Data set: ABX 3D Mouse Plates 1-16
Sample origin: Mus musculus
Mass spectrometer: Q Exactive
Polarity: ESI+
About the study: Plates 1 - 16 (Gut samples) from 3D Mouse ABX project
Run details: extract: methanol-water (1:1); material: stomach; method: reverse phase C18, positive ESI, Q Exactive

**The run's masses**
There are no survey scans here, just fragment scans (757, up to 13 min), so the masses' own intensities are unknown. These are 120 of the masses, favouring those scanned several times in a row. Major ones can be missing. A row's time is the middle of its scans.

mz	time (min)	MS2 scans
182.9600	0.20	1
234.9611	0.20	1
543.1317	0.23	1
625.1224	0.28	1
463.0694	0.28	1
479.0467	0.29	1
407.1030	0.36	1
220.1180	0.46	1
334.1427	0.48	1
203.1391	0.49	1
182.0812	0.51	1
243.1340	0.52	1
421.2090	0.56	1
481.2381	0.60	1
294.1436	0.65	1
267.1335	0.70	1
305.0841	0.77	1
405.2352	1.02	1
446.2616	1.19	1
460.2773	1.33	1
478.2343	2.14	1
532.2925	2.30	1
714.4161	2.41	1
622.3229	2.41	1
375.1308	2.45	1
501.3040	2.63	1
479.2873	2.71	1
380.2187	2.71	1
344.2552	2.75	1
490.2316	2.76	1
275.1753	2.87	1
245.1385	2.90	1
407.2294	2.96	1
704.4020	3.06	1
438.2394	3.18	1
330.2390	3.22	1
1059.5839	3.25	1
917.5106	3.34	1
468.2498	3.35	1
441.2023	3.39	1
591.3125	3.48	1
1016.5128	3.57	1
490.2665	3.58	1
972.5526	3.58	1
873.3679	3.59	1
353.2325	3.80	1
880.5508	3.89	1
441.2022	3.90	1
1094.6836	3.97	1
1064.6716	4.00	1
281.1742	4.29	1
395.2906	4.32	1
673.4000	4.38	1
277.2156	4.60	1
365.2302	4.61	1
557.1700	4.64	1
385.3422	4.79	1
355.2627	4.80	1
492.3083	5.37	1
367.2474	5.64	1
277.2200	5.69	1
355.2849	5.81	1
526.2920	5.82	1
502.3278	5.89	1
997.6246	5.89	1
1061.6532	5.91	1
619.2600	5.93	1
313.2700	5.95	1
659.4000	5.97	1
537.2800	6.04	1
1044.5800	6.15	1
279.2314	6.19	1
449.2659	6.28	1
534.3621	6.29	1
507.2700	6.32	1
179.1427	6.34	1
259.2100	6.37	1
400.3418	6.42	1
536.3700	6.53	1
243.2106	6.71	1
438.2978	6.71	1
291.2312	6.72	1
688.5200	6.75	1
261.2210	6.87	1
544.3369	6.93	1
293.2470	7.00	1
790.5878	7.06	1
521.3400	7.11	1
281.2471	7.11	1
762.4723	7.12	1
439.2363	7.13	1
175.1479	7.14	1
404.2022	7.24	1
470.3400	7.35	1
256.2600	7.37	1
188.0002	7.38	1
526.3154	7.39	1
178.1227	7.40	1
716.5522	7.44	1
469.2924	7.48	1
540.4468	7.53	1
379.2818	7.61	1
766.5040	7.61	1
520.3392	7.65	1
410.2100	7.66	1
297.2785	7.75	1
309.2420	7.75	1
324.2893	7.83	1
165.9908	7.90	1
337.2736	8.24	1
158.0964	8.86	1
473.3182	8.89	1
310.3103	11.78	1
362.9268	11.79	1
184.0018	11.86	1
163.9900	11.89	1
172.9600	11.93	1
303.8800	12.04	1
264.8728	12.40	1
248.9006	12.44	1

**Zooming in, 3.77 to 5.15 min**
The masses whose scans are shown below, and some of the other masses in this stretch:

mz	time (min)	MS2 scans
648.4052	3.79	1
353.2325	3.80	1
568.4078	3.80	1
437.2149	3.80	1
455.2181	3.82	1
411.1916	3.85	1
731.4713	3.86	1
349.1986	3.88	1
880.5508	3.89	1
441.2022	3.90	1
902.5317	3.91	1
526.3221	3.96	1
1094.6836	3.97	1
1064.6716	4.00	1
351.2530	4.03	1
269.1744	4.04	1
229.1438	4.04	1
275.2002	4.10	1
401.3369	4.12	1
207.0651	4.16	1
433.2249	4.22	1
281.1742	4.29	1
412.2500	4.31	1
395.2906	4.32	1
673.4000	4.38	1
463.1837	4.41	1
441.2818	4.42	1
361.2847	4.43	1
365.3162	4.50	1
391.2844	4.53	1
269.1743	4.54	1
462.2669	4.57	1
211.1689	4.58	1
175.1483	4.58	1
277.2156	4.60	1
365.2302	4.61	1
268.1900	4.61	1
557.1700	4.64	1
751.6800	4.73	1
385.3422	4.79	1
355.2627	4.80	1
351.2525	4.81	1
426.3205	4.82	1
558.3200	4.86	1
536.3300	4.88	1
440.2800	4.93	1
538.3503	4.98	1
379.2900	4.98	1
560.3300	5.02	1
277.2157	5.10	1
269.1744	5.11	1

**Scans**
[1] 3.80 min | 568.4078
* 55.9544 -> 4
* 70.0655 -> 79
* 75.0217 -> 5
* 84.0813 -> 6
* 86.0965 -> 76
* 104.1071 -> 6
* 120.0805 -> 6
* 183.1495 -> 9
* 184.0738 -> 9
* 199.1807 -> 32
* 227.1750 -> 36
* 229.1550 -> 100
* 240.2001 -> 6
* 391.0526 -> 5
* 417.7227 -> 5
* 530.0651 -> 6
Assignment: Ion C29H54N5O6+, likely [M+H]+ of C29H53N5O6; structure open.
Assigned peaks: 70.0655 C4H8N+; 84.0813 C5H10N+; 86.0965 C5H12N+; 104.1071 C5H14NO+; 120.0805 C8H10N+; 183.1495 C10H19N2O+; 199.1807 C11H23N2O+; 227.1750 C12H23N2O2+; 229.1550 C11H21N2O3+

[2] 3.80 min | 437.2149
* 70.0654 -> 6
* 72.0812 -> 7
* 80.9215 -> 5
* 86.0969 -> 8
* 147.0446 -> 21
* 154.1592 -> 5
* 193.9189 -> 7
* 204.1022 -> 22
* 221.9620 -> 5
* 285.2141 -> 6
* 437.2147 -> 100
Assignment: Low-mass fragments fit 154.1592 C10H20N+, 86.0969 C5H12N+, 72.0812 C4H10N+, 70.0654 C4H8N+. Often a marker: 86.0969 (leucine or isoleucine immonium), 70.0654 (proline immonium); isomers are possible.

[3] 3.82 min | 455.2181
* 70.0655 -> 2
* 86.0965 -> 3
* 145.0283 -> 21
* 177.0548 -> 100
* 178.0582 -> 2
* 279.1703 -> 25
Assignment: Ion C25H31N2O6+, likely [M+H]+ of C25H30N2O6; structure open.
Candidates for C25H30N2O6 [M+H]+, with the chance of each: 0.21 COc1cc(C=CC(=O)NCCCCCNC(=O)C=Cc2ccc(O)c(OC)c2)ccc1O (in silico); 0.79 not listed
Assigned peaks: 145.0283 C9H5O2+; 177.0548 C10H9O3+; 279.1703 C15H23N2O3+

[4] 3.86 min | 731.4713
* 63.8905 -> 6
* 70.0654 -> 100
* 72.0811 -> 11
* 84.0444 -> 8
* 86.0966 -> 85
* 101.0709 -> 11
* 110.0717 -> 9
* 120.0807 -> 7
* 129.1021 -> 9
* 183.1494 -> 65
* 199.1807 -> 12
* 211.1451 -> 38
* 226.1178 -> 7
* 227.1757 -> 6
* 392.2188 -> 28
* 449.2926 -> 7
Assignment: Low-mass fragments fit 129.1021 C6H13N2O+, 120.0807 C8H10N+, 110.0717 C5H8N3+, 101.0709 C4H9N2O+, 86.0966 C5H12N+, 84.0444 C4H6NO+, 72.0811 C4H10N+, 70.0654 C4H8N+. Often a marker: 86.0966 (leucine or isoleucine immonium), 70.0654 (proline immonium); isomers are possible.

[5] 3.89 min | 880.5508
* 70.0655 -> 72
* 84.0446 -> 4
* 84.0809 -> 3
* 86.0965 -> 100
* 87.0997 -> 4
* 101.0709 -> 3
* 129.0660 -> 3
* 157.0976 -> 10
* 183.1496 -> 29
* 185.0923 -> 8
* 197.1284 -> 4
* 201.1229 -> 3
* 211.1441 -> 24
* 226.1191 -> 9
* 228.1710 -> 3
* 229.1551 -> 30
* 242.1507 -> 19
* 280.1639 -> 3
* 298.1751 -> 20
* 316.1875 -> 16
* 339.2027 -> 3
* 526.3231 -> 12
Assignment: Ion C42H74N9O11+, likely [M+H]+ of C42H73N9O11; structure open.
Assigned peaks: 70.0655 C4H8N+; 86.0965 C5H12N+; 157.0976 C7H13N2O2+; 183.1496 C10H19N2O+; 185.0923 C8H13N2O3+; 211.1441 C11H19N2O2+; 226.1191 C10H16N3O3+; 229.1551 C11H21N2O3+; 242.1507 C11H20N3O3+

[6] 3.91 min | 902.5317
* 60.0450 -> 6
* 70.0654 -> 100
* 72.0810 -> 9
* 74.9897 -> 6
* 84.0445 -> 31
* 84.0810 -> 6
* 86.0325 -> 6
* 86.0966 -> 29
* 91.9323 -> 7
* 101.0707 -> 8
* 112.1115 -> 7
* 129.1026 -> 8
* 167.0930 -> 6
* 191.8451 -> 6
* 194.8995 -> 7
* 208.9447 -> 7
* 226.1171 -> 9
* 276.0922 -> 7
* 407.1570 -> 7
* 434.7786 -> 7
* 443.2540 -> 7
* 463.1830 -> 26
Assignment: Elutes with scan 5, and the two masses fit one molecule, C42H73N9O11, as [M+H]+ there and [M+Na]+ here. So this ion is probably C42H73N9NaO11+.
Assigned peaks: 60.0450 C2H6NO+; 70.0654 C4H8N+; 72.0810 C4H10N+; 84.0445 C4H6NO+; 84.0810 C5H10N+; 86.0966 C5H12N+; 101.0707 C4H9N2O+; 112.1115 C7H14N+; 129.1026 C6H13N2O+; 167.0930 C7H11N4O+

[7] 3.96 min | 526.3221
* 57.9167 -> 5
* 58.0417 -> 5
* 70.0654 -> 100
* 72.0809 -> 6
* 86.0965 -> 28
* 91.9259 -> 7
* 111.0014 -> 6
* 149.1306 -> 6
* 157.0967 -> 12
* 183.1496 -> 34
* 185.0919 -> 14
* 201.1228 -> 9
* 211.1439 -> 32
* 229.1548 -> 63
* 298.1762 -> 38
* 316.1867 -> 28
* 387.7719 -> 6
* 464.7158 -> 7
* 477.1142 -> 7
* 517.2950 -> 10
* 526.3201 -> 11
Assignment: Ion C25H44N5O7+, likely [M+H]+ of C25H43N5O7; structure open. Likely class: Polypeptides.
Assigned peaks: 70.0654 C4H8N+; 72.0809 C4H10N+; 86.0965 C5H12N+; 157.0967 C7H13N2O2+; 183.1496 C10H19N2O+; 185.0919 C8H13N2O3+; 201.1228 C9H17N2O3+; 211.1439 C11H19N2O2+; 229.1548 C11H21N2O3+; 298.1762 C14H24N3O4+; 316.1867 C14H26N3O5+; 526.3201 C25H44N5O7+ precursor

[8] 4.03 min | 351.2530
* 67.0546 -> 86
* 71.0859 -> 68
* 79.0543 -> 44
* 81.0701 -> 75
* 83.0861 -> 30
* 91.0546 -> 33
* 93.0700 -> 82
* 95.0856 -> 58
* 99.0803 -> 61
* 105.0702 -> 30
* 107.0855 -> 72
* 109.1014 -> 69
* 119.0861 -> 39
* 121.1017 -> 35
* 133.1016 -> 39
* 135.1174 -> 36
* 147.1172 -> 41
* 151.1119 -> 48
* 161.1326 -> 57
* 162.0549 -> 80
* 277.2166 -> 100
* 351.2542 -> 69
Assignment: Ion formula C21H35O4+; adduct and structure open.
Assigned peaks: 67.0546 C5H7+; 71.0859 C5H11+; 79.0543 C6H7+; 81.0701 C6H9+; 83.0861 C6H11+; 91.0546 C7H7+; 93.0700 C7H9+; 95.0856 C7H11+; 99.0803 C6H11O+; 105.0702 C8H9+; 107.0855 C8H11+; 109.1014 C8H13+; 119.0861 C9H11+; 121.1017 C9H13+; 133.1016 C10H13+; 135.1174 C10H15+; 147.1172 C11H15+; 151.1119 C10H15O+; 161.1326 C12H17+; 277.2166 C18H29O2+ (loss of C3H6O2); 351.2542 C21H35O4+ precursor

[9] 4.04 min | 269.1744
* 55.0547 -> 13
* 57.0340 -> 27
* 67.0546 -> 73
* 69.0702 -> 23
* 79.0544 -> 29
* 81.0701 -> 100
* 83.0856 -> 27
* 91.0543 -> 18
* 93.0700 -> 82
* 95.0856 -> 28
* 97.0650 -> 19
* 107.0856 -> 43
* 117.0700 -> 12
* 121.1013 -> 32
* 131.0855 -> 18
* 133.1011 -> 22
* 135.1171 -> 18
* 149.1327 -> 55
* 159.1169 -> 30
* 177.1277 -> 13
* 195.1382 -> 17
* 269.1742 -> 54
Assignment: Ion formula C15H25O4+; adduct and structure open.
Assigned peaks: 55.0547 C4H7+; 57.0340 C3H5O+; 67.0546 C5H7+; 69.0702 C5H9+; 79.0544 C6H7+; 81.0701 C6H9+; 83.0856 C6H11+; 91.0543 C7H7+; 93.0700 C7H9+; 95.0856 C7H11+; 97.0650 C6H9O+; 107.0856 C8H11+; 117.0700 C9H9+; 121.1013 C9H13+; 131.0855 C10H11+; 133.1011 C10H13+; 135.1171 C10H15+; 149.1327 C11H17+; 159.1169 C12H15+; 177.1277 C12H17O+ (loss of C3H8O3); 195.1382 C12H19O2+ (loss of C3H6O2); 269.1742 C15H25O4+ precursor

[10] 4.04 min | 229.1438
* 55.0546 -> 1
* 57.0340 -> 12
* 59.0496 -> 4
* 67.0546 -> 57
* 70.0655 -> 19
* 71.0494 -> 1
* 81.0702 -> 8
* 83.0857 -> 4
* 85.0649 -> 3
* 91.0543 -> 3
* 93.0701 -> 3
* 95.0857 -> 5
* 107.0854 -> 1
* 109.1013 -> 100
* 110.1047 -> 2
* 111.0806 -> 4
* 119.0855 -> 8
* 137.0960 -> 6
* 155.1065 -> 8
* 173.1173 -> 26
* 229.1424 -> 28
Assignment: Low-mass fragments fit 173.1173 C9H17O3+, 155.1065 C9H15O2+, 137.0960 C9H13O+, 109.1013 C8H13+, 81.0702 C6H9+, 70.0655 C4H8N+, 67.0546 C5H7+, 57.0340 C3H5O+. Often a marker: 70.0655 (proline immonium); isomers are possible.

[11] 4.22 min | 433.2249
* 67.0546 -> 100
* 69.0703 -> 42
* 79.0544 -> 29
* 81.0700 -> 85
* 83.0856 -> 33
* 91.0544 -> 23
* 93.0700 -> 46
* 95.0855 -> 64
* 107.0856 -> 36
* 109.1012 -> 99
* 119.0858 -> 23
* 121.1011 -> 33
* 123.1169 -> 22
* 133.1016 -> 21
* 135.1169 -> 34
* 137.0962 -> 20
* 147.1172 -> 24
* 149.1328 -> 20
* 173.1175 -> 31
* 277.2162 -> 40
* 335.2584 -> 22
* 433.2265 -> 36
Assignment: Low-mass fragments fit 173.1175 C9H17O3+, 149.1328 C11H17+, 147.1172 C11H15+, 137.0962 C9H13O+, 135.1169 C10H15+, 133.1016 C10H13+, 123.1169 C9H15+, 121.1011 C9H13+, 119.0858 C9H11+, 109.1012 C8H13+, 107.0856 C8H11+, 95.0855 C7H11+, 93.0700 C7H9+, 91.0544 C7H7+, 83.0856 C6H11+, 81.0700 C6H9+, 79.0544 C6H7+, 69.0703 C5H9+, 67.0546 C5H7+. Often a marker: 91.0544 (benzyl or tropylium); isomers are possible. Ranked ion formulas (unconfirmed): C21H37O7S+ 0.22.

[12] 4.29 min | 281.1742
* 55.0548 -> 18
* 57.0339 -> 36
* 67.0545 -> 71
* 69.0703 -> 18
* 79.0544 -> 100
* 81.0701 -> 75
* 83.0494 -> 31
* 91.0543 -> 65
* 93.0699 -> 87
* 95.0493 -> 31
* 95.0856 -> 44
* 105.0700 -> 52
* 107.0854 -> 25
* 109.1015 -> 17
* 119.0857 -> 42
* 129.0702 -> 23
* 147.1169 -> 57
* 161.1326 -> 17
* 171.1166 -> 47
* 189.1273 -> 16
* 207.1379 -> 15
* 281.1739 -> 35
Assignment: Ion formula C16H25O4+; adduct and structure open.
Assigned peaks: 55.0548 C4H7+; 57.0339 C3H5O+; 67.0545 C5H7+; 69.0703 C5H9+; 79.0544 C6H7+; 81.0701 C6H9+; 83.0494 C5H7O+; 91.0543 C7H7+; 93.0699 C7H9+; 95.0493 C6H7O+; 95.0856 C7H11+; 105.0700 C8H9+; 107.0854 C8H11+; 109.1015 C8H13+; 119.0857 C9H11+; 129.0702 C10H9+; 147.1169 C11H15+; 161.1326 C12H17+; 171.1166 C13H15+; 189.1273 C13H17O+ (loss of C3H8O3); 207.1379 C13H19O2+ (loss of C3H6O2); 281.1739 C16H25O4+ precursor

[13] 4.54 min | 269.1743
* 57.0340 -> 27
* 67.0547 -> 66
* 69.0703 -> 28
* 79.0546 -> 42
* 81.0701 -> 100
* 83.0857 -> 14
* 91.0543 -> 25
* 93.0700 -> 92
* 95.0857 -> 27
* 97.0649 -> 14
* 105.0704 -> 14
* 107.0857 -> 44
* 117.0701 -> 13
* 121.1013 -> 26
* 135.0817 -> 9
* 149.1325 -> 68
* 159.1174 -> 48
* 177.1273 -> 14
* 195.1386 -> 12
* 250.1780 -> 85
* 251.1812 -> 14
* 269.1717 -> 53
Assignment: Low-mass fragments fit 149.1325 C11H17+, 121.1013 C9H13+, 107.0857 C8H11+, 105.0704 C8H9+, 97.0649 C6H9O+, 95.0857 C7H11+, 93.0700 C7H9+, 91.0543 C7H7+, 83.0857 C6H11+, 81.0701 C6H9+, 79.0546 C6H7+, 69.0703 C5H9+, 67.0547 C5H7+, 57.0340 C3H5O+. Often a marker: 91.0543 (benzyl or tropylium); isomers are possible.

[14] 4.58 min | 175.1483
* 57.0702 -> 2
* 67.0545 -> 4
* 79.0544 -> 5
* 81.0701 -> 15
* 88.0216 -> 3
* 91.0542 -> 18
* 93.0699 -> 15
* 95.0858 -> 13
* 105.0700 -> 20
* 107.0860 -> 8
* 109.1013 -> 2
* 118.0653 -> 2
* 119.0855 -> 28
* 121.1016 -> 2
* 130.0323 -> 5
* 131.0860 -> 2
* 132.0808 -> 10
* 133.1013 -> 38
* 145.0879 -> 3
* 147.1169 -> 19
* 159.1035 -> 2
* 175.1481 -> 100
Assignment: Ion formula C13H19+; adduct and structure open. Possibly formed in the source.
Assigned peaks: 57.0702 C4H9+; 67.0545 C5H7+; 79.0544 C6H7+ (loss of C7H12); 81.0701 C6H9+ (loss of C7H10); 91.0542 C7H7+ (loss of C6H12); 93.0699 C7H9+ (loss of C6H10); 95.0858 C7H11+ (loss of C6H8); 105.0700 C8H9+ (loss of C5H10); 107.0860 C8H11+ (loss of C5H8); 109.1013 C8H13+ (loss of C5H6); 119.0855 C9H11+ (loss of C4H8); 121.1016 C9H13+ (loss of C4H6); 131.0860 C10H11+ (loss of C3H8); 133.1013 C10H13+ (loss of C3H6); 147.1169 C11H15+ (loss of C2H4); 175.1481 C13H19+ precursor

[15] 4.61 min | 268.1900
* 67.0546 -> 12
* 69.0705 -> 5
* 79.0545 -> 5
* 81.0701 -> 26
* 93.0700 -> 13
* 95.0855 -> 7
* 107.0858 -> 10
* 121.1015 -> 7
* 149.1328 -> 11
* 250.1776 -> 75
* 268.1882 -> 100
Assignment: Low-mass fragments fit 149.1328 C11H17+, 121.1015 C9H13+, 107.0858 C8H11+, 95.0855 C7H11+, 93.0700 C7H9+, 81.0701 C6H9+, 79.0545 C6H7+, 69.0705 C5H9+, 67.0546 C5H7+.

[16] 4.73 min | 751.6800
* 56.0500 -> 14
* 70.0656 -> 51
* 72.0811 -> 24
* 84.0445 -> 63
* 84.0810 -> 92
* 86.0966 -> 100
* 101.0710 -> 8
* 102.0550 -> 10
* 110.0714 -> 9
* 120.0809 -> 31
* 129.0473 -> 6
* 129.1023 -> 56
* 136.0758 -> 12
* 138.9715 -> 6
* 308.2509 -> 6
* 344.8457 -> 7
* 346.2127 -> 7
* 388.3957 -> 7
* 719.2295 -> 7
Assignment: Low-mass fragments fit 136.0758 C8H10NO+, 129.1023 C6H13N2O+, 120.0809 C8H10N+, 110.0714 C5H8N3+, 102.0550 C4H8NO2+, 101.0710 C4H9N2O+, 86.0966 C5H12N+, 84.0810 C5H10N+, 84.0445 C4H6NO+, 72.0811 C4H10N+, 70.0656 C4H8N+, 56.0500 C3H6N+. Often a marker: 120.0809 (phenylalanine immonium), 86.0966 (leucine or isoleucine immonium), 84.0810 (lysine or pipecolate immonium); isomers are possible.

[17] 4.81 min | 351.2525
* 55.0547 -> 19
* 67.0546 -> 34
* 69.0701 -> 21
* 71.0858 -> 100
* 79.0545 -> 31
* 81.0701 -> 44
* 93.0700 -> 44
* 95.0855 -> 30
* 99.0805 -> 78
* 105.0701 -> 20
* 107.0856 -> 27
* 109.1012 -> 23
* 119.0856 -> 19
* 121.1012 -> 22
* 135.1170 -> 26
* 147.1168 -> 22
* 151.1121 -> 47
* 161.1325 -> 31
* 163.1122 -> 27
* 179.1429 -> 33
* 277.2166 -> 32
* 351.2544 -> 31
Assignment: Ion formula C21H35O4+; adduct and structure open.
Assigned peaks: 55.0547 C4H7+; 67.0546 C5H7+; 69.0701 C5H9+; 71.0858 C5H11+; 79.0545 C6H7+; 81.0701 C6H9+; 93.0700 C7H9+; 95.0855 C7H11+; 99.0805 C6H11O+; 105.0701 C8H9+; 107.0856 C8H11+; 109.1012 C8H13+; 119.0856 C9H11+; 121.1012 C9H13+; 135.1170 C10H15+; 147.1168 C11H15+; 151.1121 C10H15O+; 161.1325 C12H17+; 163.1122 C11H15O+; 179.1429 C12H19O+; 277.2166 C18H29O2+ (loss of C3H6O2); 351.2544 C21H35O4+ precursor

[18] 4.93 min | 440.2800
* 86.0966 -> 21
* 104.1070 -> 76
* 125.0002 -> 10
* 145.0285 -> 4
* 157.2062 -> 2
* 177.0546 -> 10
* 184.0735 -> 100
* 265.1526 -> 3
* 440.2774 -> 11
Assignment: Ranked ion formulas (unconfirmed): C27H38NO4+ 0.67. The first would be C27H37NO4 as [M+H]+. Assuming C27H38NO4+: assigned product ions: 177.0546 C10H9O3+, 145.0285 C9H5O2+, 104.1070 C5H14NO+, 86.0966 C5H12N+.

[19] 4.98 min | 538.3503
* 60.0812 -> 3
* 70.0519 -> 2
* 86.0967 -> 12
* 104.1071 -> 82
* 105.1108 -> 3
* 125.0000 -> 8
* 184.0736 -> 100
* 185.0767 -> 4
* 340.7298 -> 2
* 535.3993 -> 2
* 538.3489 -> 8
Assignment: Lipid LPC 18:1;O (C26H52NO8P, [M+H]+); chains and positions are not fixed.
Assigned peaks: 86.0967 C5H12N+; 104.1071 C5H14NO+; 125.0000 C2H6O4P+; 184.0736 C5H15NO4P+; 538.3489 C26H53NO8P+ precursor

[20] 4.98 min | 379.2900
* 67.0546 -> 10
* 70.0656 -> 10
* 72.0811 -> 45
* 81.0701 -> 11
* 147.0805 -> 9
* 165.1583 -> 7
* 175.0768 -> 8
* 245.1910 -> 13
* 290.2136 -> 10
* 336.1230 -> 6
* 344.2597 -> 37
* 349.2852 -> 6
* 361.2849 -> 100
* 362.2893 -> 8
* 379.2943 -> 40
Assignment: Low-mass fragments fit 81.0701 C6H9+, 72.0811 C4H10N+, 70.0656 C4H8N+, 67.0546 C5H7+.

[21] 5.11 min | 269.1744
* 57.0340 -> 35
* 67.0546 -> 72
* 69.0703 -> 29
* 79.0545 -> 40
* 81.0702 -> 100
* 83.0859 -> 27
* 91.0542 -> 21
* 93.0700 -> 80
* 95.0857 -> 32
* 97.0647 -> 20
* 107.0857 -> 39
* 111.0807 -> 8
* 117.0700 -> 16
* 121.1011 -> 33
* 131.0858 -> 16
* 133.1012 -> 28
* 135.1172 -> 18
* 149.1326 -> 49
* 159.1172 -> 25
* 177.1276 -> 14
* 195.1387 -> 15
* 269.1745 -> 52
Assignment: Ion formula C15H25O4+; adduct and structure open.
Assigned peaks: 57.0340 C3H5O+; 67.0546 C5H7+; 69.0703 C5H9+; 79.0545 C6H7+; 81.0702 C6H9+; 83.0859 C6H11+; 91.0542 C7H7+; 93.0700 C7H9+; 95.0857 C7H11+; 97.0647 C6H9O+; 107.0857 C8H11+; 111.0807 C7H11O+; 117.0700 C9H9+; 121.1011 C9H13+; 131.0858 C10H11+; 133.1012 C10H13+; 135.1172 C10H15+; 149.1326 C11H17+; 159.1172 C12H15+; 177.1276 C12H17O+ (loss of C3H8O3); 195.1387 C12H19O2+ (loss of C3H6O2); 269.1745 C15H25O4+ precursor

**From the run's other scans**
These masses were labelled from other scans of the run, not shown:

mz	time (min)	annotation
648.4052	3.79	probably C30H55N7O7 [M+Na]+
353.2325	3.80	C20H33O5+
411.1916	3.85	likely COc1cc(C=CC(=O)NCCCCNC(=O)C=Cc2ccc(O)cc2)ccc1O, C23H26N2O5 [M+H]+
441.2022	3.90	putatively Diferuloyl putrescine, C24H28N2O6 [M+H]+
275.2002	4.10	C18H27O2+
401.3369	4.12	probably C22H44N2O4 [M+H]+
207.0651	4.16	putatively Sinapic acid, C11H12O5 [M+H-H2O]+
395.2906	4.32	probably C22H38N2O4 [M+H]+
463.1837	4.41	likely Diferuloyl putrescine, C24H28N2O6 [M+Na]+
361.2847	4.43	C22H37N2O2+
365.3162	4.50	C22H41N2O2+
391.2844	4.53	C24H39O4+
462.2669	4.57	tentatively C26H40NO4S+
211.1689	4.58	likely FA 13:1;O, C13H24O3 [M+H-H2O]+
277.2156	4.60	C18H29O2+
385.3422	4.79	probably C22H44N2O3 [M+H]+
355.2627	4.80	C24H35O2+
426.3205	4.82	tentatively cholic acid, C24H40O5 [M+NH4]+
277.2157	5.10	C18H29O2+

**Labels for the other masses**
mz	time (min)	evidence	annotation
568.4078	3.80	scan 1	probably C29H53N5O6 [M+H]+
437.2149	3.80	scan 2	unassigned
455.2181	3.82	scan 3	probably C25H30N2O6 [M+H]+
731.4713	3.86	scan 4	unassigned
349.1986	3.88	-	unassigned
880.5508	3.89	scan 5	probably C42H73N9O11 [M+H]+
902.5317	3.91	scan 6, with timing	probably [M+Na]+ of the molecule that gives 880.5508 (C42H73N9O11)
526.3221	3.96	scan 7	probably C25H43N5O7 [M+H]+
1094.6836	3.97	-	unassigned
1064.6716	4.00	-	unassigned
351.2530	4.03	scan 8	C21H35O4+
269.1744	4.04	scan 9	C15H25O4+
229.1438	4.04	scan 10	unassigned
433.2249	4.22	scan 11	unassigned
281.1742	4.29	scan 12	C16H25O4+
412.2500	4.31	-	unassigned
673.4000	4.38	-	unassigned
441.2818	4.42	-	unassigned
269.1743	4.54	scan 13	unassigned
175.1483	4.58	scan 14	C13H19+
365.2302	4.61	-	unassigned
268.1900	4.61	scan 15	unassigned
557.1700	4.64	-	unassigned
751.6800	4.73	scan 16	unassigned
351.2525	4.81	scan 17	C21H35O4+
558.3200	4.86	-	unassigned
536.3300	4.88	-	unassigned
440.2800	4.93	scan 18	unassigned
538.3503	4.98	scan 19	LPC 18:1;O, C26H52NO8P [M+H]+
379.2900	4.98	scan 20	unassigned
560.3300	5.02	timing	probably [M+Na]+ of the molecule that gives 538.3503 (LPC 18:1;O)
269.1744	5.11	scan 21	C15H25O4+

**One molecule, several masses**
- At 3.89 min, 2 masses probably come from one molecule, C42H73N9O11: 880.5508 [M+H]+ and 902.5317 [M+Na]+.
- At 4.98 min, 2 masses probably come from one molecule, LPC 18:1;O (C26H52NO8P): 538.3503 [M+H]+ and 560.3300 [M+Na]+.